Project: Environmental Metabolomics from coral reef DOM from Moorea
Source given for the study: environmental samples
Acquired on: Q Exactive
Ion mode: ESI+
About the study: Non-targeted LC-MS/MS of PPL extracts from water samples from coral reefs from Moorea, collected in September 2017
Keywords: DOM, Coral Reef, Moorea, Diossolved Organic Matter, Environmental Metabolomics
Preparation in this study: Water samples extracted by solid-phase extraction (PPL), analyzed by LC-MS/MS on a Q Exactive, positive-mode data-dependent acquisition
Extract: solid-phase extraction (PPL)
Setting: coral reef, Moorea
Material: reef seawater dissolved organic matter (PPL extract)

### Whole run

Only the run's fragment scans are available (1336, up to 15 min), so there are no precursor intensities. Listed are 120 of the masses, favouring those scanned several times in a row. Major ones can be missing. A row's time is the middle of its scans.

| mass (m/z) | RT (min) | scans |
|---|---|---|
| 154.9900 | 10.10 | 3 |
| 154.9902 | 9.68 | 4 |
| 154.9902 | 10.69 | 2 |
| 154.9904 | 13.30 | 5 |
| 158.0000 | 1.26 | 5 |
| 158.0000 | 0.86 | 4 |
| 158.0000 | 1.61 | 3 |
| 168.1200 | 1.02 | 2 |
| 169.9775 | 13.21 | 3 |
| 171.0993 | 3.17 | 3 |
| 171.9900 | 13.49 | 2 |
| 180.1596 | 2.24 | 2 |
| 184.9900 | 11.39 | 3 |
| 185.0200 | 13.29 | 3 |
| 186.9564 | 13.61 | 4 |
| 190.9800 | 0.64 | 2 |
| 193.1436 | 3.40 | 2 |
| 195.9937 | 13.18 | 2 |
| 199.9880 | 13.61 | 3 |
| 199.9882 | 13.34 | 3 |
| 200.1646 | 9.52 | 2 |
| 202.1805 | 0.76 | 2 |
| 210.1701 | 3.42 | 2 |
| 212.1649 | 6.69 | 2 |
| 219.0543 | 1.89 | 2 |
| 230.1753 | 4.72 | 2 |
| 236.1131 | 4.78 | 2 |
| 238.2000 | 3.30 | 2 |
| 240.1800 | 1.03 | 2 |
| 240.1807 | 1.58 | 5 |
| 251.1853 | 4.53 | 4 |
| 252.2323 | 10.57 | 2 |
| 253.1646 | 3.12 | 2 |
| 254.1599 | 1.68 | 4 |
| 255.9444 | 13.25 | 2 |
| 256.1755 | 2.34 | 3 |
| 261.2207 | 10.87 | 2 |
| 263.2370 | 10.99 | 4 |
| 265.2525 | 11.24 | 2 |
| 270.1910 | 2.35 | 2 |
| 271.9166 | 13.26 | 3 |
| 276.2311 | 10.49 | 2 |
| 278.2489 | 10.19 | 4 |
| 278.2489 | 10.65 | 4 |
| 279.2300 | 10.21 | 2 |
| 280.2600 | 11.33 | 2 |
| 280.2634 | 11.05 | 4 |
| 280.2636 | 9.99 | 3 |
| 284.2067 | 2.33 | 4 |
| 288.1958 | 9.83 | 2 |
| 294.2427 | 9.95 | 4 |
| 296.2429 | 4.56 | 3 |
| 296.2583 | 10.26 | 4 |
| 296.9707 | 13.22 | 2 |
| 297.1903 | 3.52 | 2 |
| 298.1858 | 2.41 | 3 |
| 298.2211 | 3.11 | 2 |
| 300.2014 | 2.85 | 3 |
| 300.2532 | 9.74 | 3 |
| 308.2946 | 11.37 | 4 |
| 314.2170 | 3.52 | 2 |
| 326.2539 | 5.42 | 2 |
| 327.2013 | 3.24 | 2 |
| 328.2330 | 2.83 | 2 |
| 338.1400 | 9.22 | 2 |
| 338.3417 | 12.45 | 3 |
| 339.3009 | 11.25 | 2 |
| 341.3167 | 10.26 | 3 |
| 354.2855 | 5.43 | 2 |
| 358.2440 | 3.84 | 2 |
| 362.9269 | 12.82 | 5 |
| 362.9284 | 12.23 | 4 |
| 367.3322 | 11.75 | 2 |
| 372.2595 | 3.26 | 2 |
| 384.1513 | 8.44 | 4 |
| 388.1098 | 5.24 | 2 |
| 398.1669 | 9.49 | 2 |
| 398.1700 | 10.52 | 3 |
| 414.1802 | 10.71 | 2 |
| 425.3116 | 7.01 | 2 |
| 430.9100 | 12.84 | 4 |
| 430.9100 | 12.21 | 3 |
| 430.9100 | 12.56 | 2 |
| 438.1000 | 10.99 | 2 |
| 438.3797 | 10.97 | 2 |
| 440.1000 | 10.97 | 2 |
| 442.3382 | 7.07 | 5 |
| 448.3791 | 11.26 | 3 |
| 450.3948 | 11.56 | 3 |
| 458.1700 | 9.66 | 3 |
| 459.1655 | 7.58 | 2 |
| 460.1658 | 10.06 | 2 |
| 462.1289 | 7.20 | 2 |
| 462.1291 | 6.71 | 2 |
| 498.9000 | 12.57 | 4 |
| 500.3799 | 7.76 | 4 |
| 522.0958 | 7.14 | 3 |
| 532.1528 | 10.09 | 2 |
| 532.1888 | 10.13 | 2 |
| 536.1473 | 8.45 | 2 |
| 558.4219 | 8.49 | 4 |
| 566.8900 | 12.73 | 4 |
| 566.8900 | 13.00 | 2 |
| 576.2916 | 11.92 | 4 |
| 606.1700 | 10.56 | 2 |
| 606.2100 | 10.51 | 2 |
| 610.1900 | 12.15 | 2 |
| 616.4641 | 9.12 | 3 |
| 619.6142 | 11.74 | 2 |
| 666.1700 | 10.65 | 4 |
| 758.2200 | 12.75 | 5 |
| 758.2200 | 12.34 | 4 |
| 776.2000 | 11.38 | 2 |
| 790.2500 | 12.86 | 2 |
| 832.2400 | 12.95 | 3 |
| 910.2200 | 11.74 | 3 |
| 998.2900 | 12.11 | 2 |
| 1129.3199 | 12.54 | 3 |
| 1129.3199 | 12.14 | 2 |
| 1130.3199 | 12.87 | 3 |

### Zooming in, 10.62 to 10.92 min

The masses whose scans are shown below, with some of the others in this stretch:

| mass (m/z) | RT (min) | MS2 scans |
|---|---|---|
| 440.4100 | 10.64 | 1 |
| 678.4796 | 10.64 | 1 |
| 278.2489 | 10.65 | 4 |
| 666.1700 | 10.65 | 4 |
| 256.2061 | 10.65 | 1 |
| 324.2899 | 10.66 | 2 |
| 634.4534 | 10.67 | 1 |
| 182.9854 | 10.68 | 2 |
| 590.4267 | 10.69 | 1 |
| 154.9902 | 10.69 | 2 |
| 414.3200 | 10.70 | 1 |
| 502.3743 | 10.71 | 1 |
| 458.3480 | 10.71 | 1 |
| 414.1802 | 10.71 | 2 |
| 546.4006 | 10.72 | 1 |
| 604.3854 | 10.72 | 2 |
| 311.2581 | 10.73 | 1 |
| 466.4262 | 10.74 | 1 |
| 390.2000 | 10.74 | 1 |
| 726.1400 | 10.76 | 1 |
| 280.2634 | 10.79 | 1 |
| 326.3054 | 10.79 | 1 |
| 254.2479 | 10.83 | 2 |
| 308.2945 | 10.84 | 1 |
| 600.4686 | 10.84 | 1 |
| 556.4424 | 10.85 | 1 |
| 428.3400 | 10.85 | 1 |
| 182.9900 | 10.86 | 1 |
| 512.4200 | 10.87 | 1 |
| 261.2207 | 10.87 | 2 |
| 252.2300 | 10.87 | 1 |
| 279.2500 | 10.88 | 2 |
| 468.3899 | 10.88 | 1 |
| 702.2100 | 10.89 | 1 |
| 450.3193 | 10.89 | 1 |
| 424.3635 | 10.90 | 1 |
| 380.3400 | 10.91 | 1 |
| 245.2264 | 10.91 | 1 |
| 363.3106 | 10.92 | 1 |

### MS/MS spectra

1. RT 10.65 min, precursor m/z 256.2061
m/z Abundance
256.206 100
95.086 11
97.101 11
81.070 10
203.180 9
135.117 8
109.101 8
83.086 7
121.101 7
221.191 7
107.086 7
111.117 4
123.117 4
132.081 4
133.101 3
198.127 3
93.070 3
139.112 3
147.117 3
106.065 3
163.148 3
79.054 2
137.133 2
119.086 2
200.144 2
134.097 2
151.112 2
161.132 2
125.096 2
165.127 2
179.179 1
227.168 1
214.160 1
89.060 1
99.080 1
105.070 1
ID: Tentatively 3,5-diethyl-1-phenyl-2-propyl-2H-pyridine, CCCC1C(CC)=CC(CC)=CN1c1ccccc1 (C18H25N, [M+H]+). (p = 0.63).
Candidates for C18H25N [M+H]+, with the chance of each:
  3,5-diethyl-1-phenyl-2-propyl-2H-pyridine, CCCC1C(CC)=CC(CC)=CN1c1ccccc1 0.63
  4-(3,5-dimethyl-1-adamantyl)aniline, CC12CC3CC(C)(C1)CC(c1ccc(N)cc1)(C3)C2 0.04
  other 0.33
Fragment ions:
  79.054 C6H7+
  81.070 C6H9+
  83.086 C6H11+
  93.070 C7H9+
  95.086 C7H11+
  97.101 C7H13+
  105.070 C8H9+
  106.065 C7H8N+
  107.086 C8H11+
  109.101 C8H13+
  111.117 C8H15+
  119.086 C9H11+
  121.101 C9H13+
  123.117 C9H15+
  132.081 C9H10N+
  133.101 C10H13+
  134.097 C9H12N+
  135.117 C10H15+
  137.133 C10H17+
  147.117 C11H15+
  161.132 C12H17+ (C6H9N lost)
  163.148 C12H19+ (C6H7N lost)
  179.179 C13H23+ (C5H3N lost)
  200.144 C14H18N+ (C4H8 lost)
  203.180 C15H23+ (C3H3N lost)
  214.160 C15H20N+ (C3H6 lost)
  256.206 precursor

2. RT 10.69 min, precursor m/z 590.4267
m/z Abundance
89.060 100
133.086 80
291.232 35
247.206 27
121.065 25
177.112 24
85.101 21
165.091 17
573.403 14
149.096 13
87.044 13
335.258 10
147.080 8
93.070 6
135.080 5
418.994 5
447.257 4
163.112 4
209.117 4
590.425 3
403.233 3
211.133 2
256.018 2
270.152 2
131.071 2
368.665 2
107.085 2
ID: Tentatively CCCCCCCCCc1ccc(OCCOCCOCCOCCOCCOCCOCCOCCO)cc1 or a related isomer (C31H56O9, [M+NH4]+). (p = 0.52). Likely class: Phenol ethers.
Candidates for C31H56O9 [M+NH4]+, with the chance of each:
  CCCCCCCCCc1ccc(OCCOCCOCCOCCOCCOCCOCCOCCO)cc1 0.30
  CCCCCCC(C)(C)c1ccc(OCCOCCOCCOCCOCCOCCOCCOCCO)cc1 0.20
  other 0.50
Fragment ions:
  85.101 C6H13+
  87.044 C4H7O2+
  93.070 C7H9+
  121.065 C8H9O+
  135.080 C9H11O+
  147.080 C10H11O+
  149.096 C10H13O+
  165.091 C10H13O2+
  247.206 C17H27O+
  291.232 C19H31O2+
  573.403 C31H57O9+ (NH3 lost)
  590.425 precursor

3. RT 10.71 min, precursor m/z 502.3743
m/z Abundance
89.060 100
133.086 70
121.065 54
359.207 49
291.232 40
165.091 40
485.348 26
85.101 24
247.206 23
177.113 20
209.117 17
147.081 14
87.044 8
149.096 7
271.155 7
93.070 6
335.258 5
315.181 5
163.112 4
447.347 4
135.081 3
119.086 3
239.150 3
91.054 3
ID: Likely formula C27H48O7 ([M+NH4]+, ion C27H52NO7+). (p = 1.00).
Candidates for C27H48O7 [M+NH4]+, with the chance of each:
  CCCCCCC(C)(C)c1ccc(OCCOCCOCCOCCOCCOCCO)cc1 0.21
  CCCCCCCCCc1ccc(OCCOCCOCCOCCOCCOCCO)cc1 0.14
  other 0.65
Fragment ions:
  85.101 C6H13+
  87.044 C4H7O2+
  93.070 C7H9+
  121.065 C8H9O+
  147.081 C10H11O+
  149.096 C10H13O+
  163.112 C11H15O+
  165.091 C10H13O2+
  209.117 C12H17O3+
  247.206 C17H27O+
  271.155 C14H23O5+
  315.181 C16H27O6+
  359.207 C18H31O7+
  485.348 C27H49O7+ (NH3 lost)

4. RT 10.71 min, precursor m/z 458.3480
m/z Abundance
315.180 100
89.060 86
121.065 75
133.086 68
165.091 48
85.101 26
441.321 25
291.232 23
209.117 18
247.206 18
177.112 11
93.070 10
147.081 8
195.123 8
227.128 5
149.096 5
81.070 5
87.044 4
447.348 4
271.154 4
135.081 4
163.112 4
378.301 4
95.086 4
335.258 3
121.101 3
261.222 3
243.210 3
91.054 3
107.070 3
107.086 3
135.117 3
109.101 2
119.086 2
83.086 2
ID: Likely formula C25H44O6 ([M+NH4]+, ion C25H48NO6+). (p = 1.00).
Candidates for C25H44O6 [M+NH4]+, with the chance of each:
  CCCCCCC(C)(C)c1ccc(OCCOCCOCCOCCOCCO)cc1 0.28
  CCCCCCCCCc1ccc(OCCOCCOCCOCCOCCO)cc1 0.14
  other 0.58
Fragment ions:
  81.070 C6H9+
  85.101 C6H13+
  87.044 C4H7O2+
  93.070 C7H9+
  121.065 C8H9O+
  135.081 C9H11O+
  147.081 C10H11O+
  149.096 C10H13O+
  165.091 C10H13O2+
  195.123 C8H19O5+
  209.117 C12H17O3+
  227.128 C12H19O4+
  247.206 C17H27O+
  271.154 C14H23O5+
  315.180 C16H27O6+
  441.321 C25H45O6+ (NH3 lost)

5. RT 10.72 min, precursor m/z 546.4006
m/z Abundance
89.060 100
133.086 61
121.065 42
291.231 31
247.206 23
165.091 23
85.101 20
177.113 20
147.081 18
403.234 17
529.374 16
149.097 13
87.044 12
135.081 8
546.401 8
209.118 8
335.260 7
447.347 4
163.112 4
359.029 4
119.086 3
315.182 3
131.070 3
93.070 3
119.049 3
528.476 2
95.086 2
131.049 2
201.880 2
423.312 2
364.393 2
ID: Tentatively CCCCCCCCCc1ccc(OCCOCCOCCOCCOCCOCCOCCO)cc1 or a related isomer (C29H52O8, [M+NH4]+). (p = 0.52). Likely class: Benzene and substituted derivatives.
Candidates for C29H52O8 [M+NH4]+, with the chance of each:
  CCCCCCCCCc1ccc(OCCOCCOCCOCCOCCOCCOCCO)cc1 0.22
  CCCCCCC(C)(C)c1ccc(OCCOCCOCCOCCOCCOCCOCCO)cc1 0.18
  other 0.60
Fragment ions:
  85.101 C6H13+
  87.044 C4H7O2+
  121.065 C8H9O+
  135.081 C9H11O+
  147.081 C10H11O+
  149.097 C10H13O+
  165.091 C10H13O2+
  209.118 C12H17O3+
  247.206 C17H27O+
  291.231 C19H31O2+
  403.234 C20H35O8+
  447.347 C28H47O4+
  529.374 C29H53O8+ (NH3 lost)
  546.401 precursor

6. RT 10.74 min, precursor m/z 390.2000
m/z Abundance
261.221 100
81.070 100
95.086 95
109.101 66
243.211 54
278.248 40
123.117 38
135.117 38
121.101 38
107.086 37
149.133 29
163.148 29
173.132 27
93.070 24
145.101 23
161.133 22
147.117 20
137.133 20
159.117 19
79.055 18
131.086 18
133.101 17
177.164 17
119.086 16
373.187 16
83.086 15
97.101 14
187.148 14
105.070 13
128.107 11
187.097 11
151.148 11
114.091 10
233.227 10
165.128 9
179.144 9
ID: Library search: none. No confident formula. By mass alone: 173.132 C13H17+, 165.128 C11H17O+, 163.148 C12H19+, 161.133 C12H17+, 159.117 C12H15+, 151.148 C11H19+, 149.133 C11H17+, 147.117 C11H15+, 145.101 C11H13+, 137.133 C10H17+, 135.117 C10H15+, 133.101 C10H13+, 131.086 C10H11+, 128.107 C7H14NO+, 123.117 C9H15+, 121.101 C9H13+, 119.086 C9H11+, 114.091 C6H12NO+, 109.101 C8H13+, 107.086 C8H11+, 105.070 C8H9+, 97.101 C7H13+, 95.086 C7H11+, 93.070 C7H9+, 83.086 C6H11+, 81.070 C6H9+, 79.055 C6H7+.

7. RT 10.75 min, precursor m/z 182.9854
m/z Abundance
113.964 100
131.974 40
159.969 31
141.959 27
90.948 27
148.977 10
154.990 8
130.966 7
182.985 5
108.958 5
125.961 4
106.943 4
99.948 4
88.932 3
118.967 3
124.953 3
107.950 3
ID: Probably not a sample metabolite as such: iron adduct ion, FeC5H7N2O2+. (p = 0.91)

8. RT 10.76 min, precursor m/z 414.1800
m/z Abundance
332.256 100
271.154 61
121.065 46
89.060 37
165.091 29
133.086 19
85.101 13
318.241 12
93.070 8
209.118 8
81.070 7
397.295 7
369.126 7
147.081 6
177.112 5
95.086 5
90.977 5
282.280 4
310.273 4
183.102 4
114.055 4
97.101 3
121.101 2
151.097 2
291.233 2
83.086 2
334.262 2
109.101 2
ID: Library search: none. No confident formula. By mass alone: 133.086 C6H13O3+, 121.065 C8H9O+, 93.070 C7H9+, 89.060 C4H9O2+, 85.101 C6H13+, 81.070 C6H9+.

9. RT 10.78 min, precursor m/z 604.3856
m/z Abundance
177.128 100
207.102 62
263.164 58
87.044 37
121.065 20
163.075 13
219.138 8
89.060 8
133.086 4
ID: Likely Cc1cc(CCC(=O)OCCOCCOCCOC(=O)CCc2cc(C)c(O)c(C(C)(C)C)c2)cc(C(C)(C)C)c1O (C34H50O8, [M+NH4]+). (p = 0.84). Likely class: Benzene and substituted derivatives.
Candidates for C34H50O8 [M+NH4]+, with the chance of each:
  Cc1cc(CCC(=O)OCCOCCOCCOC(=O)CCc2cc(C)c(O)c(C(C)(C)C)c2)cc(C(C)(C)C)c1O 0.84
  other 0.16
Fragment ions:
  87.044 C4H7O2+
  121.065 C8H9O+
  163.075 C10H11O2+
  177.128 C12H17O+ (*Cc1cc(C)c(O)c(C(C)(C)C)c1)
  207.102 C12H15O3+
  219.138 C14H19O2+ (*C(=O)CCc1cc(C)c(O)c(C(C)(C)C)c1)
  263.164 C16H23O3+ (*CCOC(=O)CCc1cc(C)c(O)c(C(C)(C)C)c1)

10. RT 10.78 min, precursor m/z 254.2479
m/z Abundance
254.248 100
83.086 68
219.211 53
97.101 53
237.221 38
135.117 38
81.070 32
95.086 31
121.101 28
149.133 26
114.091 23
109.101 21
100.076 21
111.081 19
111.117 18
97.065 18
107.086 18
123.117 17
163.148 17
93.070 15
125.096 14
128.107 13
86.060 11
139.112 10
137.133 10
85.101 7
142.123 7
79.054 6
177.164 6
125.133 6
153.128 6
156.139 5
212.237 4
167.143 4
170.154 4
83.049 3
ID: Likely formula C16H31NO ([M+H]+, ion C16H32NO+). (p = 0.74).
Fragment ions:
  79.054 C6H7+
  81.070 C6H9+
  83.049 C5H7O+
  83.086 C6H11+
  85.101 C6H13+
  86.060 C4H8NO+
  93.070 C7H9+
  95.086 C7H11+
  97.065 C6H9O+
  97.101 C7H13+
  100.076 C5H10NO+
  107.086 C8H11+
  109.101 C8H13+
  111.081 C7H11O+
  111.117 C8H15+
  114.091 C6H12NO+
  121.101 C9H13+
  123.117 C9H15+
  125.096 C8H13O+
  125.133 C9H17+
  128.107 C7H14NO+
  135.117 C10H15+
  137.133 C10H17+
  139.112 C9H15O+
  142.123 C8H16NO+
  153.128 C10H17O+
  156.139 C9H18NO+ (C7H14 lost)
  167.143 C11H19O+ (C5H13N lost)
  170.154 C10H20NO+ (C6H12 lost)
  177.164 C13H21+
  212.237 C14H30N+ (C2H2O lost)
  219.211 C16H27+ (H2O + NH3 lost)
  237.221 C16H29O+ (NH3 lost)
  254.248 precursor

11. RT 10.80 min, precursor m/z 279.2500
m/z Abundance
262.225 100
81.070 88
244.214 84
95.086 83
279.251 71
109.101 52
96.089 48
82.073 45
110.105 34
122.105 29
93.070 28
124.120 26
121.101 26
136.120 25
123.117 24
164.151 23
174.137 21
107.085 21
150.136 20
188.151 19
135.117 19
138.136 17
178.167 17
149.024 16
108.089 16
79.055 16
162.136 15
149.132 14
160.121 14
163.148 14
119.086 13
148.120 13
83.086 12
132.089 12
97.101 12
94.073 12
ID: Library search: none. No confident formula. By mass alone: 79.055 C6H7+.

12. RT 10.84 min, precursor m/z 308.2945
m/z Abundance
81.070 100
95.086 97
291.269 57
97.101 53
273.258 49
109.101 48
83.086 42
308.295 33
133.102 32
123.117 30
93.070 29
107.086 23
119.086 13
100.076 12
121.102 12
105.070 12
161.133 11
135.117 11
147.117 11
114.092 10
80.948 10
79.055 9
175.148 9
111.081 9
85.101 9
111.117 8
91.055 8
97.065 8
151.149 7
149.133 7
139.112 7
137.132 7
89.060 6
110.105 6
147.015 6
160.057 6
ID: Likely formula C20H37NO ([M+H]+, ion C20H38NO+). (p = 0.88).
Fragment ions:
  79.055 C6H7+
  81.070 C6H9+
  83.086 C6H11+
  85.101 C6H13+
  91.055 C7H7+
  93.070 C7H9+
  95.086 C7H11+
  97.065 C6H9O+
  97.101 C7H13+
  100.076 C5H10NO+
  105.070 C8H9+
  107.086 C8H11+
  109.101 C8H13+
  111.081 C7H11O+
  111.117 C8H15+
  114.092 C6H12NO+
  119.086 C9H11+
  121.102 C9H13+
  123.117 C9H15+
  133.102 C10H13+
  135.117 C10H15+
  137.132 C10H17+
  139.112 C9H15O+
  147.117 C11H15+
  149.133 C11H17+
  151.149 C11H19+
  161.133 C12H17+
  273.258 C20H33+ (H2O + NH3 lost)
  291.269 C20H35O+ (NH3 lost)
  308.295 precursor

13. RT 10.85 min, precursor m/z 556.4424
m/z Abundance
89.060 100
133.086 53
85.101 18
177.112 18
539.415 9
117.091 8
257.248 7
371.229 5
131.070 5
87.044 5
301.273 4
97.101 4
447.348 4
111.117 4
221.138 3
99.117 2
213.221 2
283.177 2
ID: Tentatively Octaethylene glycol monododecyl ether, CCCCCCCCCCCCOCCOCCOCCOCCOCCOCCOCCOCCO or a related isomer (C28H58O9, [M+NH4]+). (p = 0.58). Likely class: Organooxygen compounds.
Fragment ions:
  85.101 C6H13+
  87.044 C4H7O2+
  89.060 C4H9O2+
  97.101 C7H13+
  117.091 C6H13O2+
  131.070 C6H11O3+
  133.086 C6H13O3+
  177.112 C8H17O4+
  257.248 C16H33O2+
  301.273 C18H37O3+
  371.229 C16H35O9+
  539.415 C28H59O9+ (NH3 lost)

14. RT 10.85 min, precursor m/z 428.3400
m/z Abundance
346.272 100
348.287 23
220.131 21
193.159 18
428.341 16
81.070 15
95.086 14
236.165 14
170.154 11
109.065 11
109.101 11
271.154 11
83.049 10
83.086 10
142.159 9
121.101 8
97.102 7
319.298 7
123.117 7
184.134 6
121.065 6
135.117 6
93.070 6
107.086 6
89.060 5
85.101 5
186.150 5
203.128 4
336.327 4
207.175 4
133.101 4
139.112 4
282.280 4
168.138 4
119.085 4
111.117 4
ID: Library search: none. No confident formula. By mass alone: 170.154 C10H20NO+, 142.159 C9H20N+, 135.117 C10H15+, 123.117 C9H15+, 121.101 C9H13+, 121.065 C8H9O+, 109.101 C8H13+, 109.065 C7H9O+, 107.086 C8H11+, 97.102 C7H13+, 95.086 C7H11+, 93.070 C7H9+, 89.060 C4H9O2+, 85.101 C6H13+, 83.086 C6H11+, 83.049 C5H7O+, 81.070 C6H9+.

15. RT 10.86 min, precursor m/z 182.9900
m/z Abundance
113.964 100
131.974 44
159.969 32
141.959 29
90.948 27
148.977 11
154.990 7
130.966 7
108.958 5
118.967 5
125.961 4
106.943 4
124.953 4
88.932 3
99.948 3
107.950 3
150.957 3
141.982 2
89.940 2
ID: Likely inorganic or metal-containing ion. (p = 0.80)

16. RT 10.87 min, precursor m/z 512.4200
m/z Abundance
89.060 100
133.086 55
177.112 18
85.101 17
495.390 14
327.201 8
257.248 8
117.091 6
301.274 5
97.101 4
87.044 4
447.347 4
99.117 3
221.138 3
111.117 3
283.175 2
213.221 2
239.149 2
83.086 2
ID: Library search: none. No confident formula. By mass alone: 133.086 C6H13O3+, 117.091 C6H13O2+, 89.060 C4H9O2+, 85.101 C6H13+.

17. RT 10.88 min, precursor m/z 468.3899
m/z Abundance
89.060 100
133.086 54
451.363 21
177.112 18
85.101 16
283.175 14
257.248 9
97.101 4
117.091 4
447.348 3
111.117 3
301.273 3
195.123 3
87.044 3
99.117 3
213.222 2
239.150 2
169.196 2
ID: Likely formula C24H50O7 ([M+NH4]+, ion C24H54NO7+). (p = 0.82). Likely class: Organooxygen compounds.
Candidates for C24H50O7 [M+NH4]+, with the chance of each:
  Hexaethylene glycol monododecyl ether, CCCCCCCCCCCCOCCOCCOCCOCCOCCOCCO 0.38
  CCCCCCCCCCC(C)OCCOCCOCCOCCOCCOCCO (in silico) 0.05
  other 0.57
Fragment ions:
  85.101 C6H13+
  97.101 C7H13+
  117.091 C6H13O2+
  257.248 C16H33O2+
  283.175 C12H27O7+
  451.363 C24H51O7+ (NH3 lost)

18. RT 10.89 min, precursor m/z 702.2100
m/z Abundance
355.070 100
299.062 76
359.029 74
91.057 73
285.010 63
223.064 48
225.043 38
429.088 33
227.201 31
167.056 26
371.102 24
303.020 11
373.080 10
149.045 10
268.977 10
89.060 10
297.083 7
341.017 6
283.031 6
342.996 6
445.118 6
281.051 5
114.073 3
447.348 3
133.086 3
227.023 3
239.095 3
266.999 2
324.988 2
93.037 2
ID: Likely siloxane background ion. (p = 0.95)

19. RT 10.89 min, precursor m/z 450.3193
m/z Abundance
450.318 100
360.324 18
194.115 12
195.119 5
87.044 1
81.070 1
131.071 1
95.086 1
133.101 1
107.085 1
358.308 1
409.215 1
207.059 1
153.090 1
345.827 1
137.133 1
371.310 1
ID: Ion formula probably C24H45NNaO5+. (p = 0.61).
Fragment ions:
  81.070 C6H9+
  87.044 C4H7O2+
  95.086 C7H11+
  107.085 C8H11+
  131.071 C6H11O3+
  133.101 C10H13+
  137.133 C10H17+
  194.115 C9H17NNaO2+
  358.308 C22H41NNaO+ (C2H4O4 lost)
  360.324 C22H43NNaO+ (C2H2O4 lost)
  450.318 precursor

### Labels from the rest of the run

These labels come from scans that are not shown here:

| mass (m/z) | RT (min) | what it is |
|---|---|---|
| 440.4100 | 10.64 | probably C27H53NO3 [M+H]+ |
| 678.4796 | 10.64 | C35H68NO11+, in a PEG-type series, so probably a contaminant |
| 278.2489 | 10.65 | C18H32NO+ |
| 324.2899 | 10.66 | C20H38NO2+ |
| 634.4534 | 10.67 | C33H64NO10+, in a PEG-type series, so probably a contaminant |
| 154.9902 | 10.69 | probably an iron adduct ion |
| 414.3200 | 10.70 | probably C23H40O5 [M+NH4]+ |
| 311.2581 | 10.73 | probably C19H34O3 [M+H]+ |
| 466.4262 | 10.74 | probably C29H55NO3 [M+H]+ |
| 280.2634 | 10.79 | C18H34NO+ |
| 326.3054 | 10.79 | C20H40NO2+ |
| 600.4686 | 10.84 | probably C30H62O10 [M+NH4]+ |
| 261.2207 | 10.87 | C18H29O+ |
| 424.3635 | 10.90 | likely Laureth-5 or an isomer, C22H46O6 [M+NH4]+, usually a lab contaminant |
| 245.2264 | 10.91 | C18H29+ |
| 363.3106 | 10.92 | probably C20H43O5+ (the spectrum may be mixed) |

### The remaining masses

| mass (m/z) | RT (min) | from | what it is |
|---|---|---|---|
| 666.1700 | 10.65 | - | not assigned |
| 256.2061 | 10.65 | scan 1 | tentatively 3,5-diethyl-1-phenyl-2-propyl-2H-pyridine, C18H25N [M+H]+ |
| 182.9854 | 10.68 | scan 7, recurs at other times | probably an iron adduct ion (perhaps background, or a peak's tail) |
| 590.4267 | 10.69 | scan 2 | tentatively CCCCCCCCCc1ccc(OCCOCCOCCOCCOCCOCCOCCOCCO)cc1 or an isomer, C31H56O9 [M+NH4]+, usually a lab contaminant |
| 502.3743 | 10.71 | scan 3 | probably C27H48O7 [M+NH4]+, in a PEG-type series, so probably a contaminant |
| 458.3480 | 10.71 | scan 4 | probably C25H44O6 [M+NH4]+, in a PEG-type series, so probably a contaminant |
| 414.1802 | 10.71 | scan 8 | not assigned |
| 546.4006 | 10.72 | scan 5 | tentatively CCCCCCCCCc1ccc(OCCOCCOCCOCCOCCOCCOCCO)cc1 or an isomer, C29H52O8 [M+NH4]+, usually a lab contaminant |
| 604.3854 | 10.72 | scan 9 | likely Cc1cc(CCC(=O)OCCOCCOCCOC(=O)CCc2cc(C)c(O)c(C(C)(C)C)c2)cc(C(C)(C)C)c1O, C34H50O8 [M+NH4]+, usually a lab contaminant |
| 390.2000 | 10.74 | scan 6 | not assigned |
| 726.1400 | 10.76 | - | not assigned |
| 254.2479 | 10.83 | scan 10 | probably C16H31NO [M+H]+ |
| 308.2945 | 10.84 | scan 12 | probably C20H37NO [M+H]+ |
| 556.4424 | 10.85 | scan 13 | tentatively Octaethylene glycol monododecyl ether or an isomer, C28H58O9 [M+NH4]+, usually a lab contaminant |
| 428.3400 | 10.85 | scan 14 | not assigned |
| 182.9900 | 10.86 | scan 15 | probably an inorganic or metal-containing ion |
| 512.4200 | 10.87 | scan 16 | not assigned |
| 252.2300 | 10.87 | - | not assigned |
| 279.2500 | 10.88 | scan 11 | not assigned |
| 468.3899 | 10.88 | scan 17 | probably C24H50O7 [M+NH4]+ |
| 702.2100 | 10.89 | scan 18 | probably a siloxane background ion |
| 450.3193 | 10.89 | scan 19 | tentatively C24H45NNaO5+ |
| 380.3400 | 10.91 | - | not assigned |